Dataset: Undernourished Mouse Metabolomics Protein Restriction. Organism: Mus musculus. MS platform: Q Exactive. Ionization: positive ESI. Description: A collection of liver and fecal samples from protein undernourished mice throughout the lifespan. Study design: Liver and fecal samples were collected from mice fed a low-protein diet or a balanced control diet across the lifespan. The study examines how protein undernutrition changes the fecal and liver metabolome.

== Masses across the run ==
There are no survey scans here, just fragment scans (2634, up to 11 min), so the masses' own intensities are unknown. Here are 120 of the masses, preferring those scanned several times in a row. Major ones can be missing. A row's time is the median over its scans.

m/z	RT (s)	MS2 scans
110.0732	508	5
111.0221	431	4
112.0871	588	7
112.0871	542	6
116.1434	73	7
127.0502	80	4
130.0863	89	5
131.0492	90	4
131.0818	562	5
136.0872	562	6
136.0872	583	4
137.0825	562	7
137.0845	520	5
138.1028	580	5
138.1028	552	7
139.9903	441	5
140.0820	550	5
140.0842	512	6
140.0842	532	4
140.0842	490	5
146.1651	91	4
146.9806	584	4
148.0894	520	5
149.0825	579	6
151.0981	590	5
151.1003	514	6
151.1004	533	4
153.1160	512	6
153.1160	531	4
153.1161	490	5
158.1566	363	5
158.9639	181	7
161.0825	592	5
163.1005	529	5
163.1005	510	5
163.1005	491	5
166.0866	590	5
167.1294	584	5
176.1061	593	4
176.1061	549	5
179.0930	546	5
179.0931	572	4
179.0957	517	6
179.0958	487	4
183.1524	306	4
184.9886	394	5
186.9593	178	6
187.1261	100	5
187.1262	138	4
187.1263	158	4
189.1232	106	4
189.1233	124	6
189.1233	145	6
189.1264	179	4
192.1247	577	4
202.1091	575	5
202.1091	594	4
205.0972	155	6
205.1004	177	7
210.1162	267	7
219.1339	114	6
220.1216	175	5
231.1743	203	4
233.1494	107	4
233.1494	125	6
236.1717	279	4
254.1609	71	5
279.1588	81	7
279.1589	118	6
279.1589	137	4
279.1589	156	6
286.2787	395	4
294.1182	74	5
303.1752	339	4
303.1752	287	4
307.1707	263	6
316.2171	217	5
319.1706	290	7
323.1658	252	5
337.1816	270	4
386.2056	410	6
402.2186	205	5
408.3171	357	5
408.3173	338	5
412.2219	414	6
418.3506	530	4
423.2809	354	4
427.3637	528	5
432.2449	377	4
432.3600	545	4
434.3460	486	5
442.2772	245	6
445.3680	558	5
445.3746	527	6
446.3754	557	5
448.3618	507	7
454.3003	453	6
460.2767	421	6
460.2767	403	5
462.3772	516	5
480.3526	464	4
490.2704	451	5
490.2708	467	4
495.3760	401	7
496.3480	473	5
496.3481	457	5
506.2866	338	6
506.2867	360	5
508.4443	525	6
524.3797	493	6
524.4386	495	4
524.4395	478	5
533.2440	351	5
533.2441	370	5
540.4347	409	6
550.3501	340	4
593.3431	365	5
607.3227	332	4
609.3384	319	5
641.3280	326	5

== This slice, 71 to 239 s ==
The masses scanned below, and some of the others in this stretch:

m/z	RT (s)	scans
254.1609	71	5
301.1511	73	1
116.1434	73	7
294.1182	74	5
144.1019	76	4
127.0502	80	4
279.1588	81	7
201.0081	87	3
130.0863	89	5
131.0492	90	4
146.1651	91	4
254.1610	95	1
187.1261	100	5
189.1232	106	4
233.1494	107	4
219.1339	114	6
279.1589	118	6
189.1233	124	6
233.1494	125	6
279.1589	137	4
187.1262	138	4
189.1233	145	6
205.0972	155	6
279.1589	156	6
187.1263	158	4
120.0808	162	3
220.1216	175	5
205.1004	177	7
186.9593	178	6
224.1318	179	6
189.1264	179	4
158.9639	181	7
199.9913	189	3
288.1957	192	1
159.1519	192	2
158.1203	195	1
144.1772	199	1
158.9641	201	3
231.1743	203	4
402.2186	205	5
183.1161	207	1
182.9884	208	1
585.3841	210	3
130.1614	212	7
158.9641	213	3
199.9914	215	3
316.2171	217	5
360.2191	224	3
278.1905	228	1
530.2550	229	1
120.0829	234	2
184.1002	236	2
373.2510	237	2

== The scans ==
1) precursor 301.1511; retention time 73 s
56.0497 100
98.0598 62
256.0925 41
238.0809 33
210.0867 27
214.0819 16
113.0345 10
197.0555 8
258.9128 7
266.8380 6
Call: Mass differences fit C2H7N to 256.0925, C3H9NO2 to 210.0867. Low-mass fragments fit 113.0345 C4H5N2O2+, 98.0598 C5H8NO+, 56.0497 C3H6N+.

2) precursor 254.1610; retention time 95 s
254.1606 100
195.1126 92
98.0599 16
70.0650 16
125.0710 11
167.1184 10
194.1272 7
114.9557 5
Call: Tentatively Verpacamide A, NC(N)=NCCCC1NC(=O)C2CCCN2C1=O or a related isomer (C11H19N5O2, [M+H]+). Confidence 0.59.
Peak formulas, by exact mass:
- 70.0650 C4H8N+ (loss of C7H12N4O2)
- 98.0599 C5H8NO+ (loss of C6H12N4O)
- 125.0710 C6H9N2O+ (loss of C5H11N3O)
- 167.1184 C9H15N2O+ (loss of C2H5N3O)
- 195.1126 C10H15N2O2+ (loss of CH5N3)
- 254.1606 C11H20N5O2+ precursor

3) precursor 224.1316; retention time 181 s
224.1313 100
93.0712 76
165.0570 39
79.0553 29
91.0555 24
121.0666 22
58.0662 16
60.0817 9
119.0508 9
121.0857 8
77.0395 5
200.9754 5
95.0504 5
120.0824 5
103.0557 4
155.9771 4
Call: Mass differences fit C3H9N to 165.0570. Low-mass fragments fit 121.0857 C5H13O3+.

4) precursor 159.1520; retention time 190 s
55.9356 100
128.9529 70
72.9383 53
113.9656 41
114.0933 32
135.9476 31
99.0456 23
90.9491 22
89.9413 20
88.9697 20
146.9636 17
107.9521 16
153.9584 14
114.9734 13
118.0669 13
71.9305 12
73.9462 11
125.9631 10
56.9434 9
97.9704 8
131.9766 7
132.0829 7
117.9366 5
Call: Likely inorganic or metal-containing ion. Confidence 0.80.

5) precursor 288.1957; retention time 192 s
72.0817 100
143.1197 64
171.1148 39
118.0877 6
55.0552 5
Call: Best ion formula, uncertain: C18H26NO2+. The call may need more than this one scan. Much of the strong signal is not assigned to this ion.

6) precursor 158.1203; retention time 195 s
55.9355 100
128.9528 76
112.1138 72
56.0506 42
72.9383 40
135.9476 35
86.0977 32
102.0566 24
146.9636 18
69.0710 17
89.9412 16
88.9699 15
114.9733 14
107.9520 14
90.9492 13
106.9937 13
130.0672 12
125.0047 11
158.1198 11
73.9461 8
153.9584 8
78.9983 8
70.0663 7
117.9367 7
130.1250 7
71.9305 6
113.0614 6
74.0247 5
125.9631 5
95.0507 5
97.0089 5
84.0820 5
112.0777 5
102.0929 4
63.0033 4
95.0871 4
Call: Mass differences fit CH2O2 to 112.1138, C4H8 to 102.0566.

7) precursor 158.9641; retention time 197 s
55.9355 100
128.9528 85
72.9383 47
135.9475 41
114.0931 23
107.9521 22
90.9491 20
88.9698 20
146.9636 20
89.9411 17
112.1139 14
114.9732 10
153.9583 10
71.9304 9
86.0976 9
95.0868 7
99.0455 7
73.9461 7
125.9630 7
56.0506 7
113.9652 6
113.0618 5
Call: Likely salt cluster ion. Confidence 0.80.

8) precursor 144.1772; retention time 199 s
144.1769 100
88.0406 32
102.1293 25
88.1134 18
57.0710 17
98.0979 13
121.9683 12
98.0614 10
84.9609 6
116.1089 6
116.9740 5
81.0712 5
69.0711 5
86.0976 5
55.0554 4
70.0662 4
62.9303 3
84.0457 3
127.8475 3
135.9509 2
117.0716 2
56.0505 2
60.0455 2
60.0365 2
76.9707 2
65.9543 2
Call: Mass differences fit C3H6 to 102.1293, C4H8 to 88.1134.

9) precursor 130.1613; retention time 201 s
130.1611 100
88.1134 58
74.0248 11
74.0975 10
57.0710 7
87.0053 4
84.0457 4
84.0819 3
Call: Mass differences fit C3H6 to 88.1134, C4H8 to 74.0975.

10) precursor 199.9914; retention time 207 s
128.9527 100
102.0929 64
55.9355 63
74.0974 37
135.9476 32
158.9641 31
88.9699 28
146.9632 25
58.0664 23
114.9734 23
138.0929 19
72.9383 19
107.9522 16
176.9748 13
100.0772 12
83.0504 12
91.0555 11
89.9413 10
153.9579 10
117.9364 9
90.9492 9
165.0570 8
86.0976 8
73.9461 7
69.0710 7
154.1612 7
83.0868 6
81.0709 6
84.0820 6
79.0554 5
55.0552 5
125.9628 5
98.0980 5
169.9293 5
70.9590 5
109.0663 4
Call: Likely inorganic or metal-containing ion. Confidence 0.80.

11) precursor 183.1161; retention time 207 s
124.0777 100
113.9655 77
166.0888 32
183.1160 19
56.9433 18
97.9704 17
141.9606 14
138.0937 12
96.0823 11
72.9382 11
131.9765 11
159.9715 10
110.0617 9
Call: Mass differences fit NH3 to 166.0888, CH3NO to 138.0937.

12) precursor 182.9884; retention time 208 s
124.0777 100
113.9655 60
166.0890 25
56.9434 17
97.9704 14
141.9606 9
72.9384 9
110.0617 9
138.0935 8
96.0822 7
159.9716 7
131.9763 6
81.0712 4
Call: Likely inorganic or metal-containing ion. A better scan would help confirm this. Confidence 0.78.

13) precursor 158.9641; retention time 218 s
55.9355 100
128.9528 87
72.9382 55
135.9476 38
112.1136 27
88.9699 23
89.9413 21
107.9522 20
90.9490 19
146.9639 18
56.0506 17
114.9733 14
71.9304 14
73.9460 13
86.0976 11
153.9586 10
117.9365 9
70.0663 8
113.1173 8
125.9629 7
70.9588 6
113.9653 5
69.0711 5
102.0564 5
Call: Likely salt cluster ion. Confidence 0.80.

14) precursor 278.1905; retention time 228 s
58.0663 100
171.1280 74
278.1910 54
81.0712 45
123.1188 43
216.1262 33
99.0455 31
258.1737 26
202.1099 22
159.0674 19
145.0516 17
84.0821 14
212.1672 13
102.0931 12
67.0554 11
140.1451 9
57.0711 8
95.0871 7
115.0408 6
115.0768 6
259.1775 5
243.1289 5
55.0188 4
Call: Composition C20H24N+; not identified further. A better scan would help confirm this. Much of the strong signal is not assigned to this ion.

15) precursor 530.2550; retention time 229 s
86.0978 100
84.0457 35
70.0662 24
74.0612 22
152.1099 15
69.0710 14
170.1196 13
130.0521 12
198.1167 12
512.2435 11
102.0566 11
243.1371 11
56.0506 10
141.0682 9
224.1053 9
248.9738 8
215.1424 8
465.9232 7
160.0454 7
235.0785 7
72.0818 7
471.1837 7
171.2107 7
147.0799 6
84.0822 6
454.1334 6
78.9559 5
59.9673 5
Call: Mass differences fit H2O to 512.2435. Low-mass fragments fit 171.2107 C12H27+.

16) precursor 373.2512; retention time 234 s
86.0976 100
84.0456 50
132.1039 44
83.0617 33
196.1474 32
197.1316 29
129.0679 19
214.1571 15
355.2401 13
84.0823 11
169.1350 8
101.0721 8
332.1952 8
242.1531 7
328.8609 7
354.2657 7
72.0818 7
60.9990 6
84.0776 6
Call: Best ion formula, uncertain: C22H33N2O3+.

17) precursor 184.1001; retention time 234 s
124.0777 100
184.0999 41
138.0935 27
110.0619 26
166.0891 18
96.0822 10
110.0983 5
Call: Mass differences fit H2O to 166.0891, CH2O2 to 138.0935, C2H4O2 to 124.0777.

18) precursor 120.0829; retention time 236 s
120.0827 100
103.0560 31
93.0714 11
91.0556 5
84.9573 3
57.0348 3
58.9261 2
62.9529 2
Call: Mass differences fit NH3 to 103.0560, HCN to 93.0714.

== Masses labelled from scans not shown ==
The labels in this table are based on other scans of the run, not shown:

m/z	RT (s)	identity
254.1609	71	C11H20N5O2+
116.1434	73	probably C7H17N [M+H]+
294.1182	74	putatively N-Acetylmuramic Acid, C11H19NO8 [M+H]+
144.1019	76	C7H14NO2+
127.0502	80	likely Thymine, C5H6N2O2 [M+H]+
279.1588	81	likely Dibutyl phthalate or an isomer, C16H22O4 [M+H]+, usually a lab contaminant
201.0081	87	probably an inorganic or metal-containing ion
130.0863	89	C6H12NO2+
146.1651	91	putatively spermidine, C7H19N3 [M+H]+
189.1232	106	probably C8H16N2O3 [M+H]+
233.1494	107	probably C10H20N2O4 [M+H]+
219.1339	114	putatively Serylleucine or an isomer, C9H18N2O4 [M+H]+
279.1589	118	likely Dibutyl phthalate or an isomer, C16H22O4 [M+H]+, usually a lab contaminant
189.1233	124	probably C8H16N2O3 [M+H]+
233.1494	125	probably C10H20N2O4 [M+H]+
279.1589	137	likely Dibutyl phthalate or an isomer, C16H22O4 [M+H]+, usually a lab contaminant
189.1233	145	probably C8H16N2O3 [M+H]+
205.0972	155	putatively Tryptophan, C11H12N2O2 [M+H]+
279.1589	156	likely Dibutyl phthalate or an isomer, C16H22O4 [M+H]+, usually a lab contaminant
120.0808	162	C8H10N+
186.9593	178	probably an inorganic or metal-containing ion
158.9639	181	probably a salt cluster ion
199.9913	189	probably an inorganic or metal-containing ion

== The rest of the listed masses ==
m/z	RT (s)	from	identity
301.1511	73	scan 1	unknown
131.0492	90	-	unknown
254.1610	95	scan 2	tentatively Verpacamide A or an isomer, C11H19N5O2 [M+H]+
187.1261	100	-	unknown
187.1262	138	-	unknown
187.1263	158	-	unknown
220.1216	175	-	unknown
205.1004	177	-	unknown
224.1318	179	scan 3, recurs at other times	unknown (perhaps background, or a peak's tail)
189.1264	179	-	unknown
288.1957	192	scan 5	tentatively C18H26NO2+ (the spectrum may be mixed)
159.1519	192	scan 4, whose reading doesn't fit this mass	unknown
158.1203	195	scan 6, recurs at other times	unknown (perhaps background, or a peak's tail)
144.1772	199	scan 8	unknown
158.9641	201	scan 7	probably a salt cluster ion
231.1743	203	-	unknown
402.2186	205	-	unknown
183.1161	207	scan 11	unknown
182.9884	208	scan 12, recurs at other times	probably an inorganic or metal-containing ion (perhaps background, or a peak's tail)
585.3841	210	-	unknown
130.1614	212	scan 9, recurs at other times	unknown (perhaps background, or a peak's tail)
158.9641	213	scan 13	probably a salt cluster ion
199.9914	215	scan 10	probably an inorganic or metal-containing ion
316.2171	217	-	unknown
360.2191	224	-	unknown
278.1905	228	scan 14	probably C20H24N+ (the spectrum may be mixed)
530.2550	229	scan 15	unknown
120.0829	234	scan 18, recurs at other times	unknown (perhaps background, or a peak's tail)
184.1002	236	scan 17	unknown
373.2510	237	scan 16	tentatively C22H33N2O3+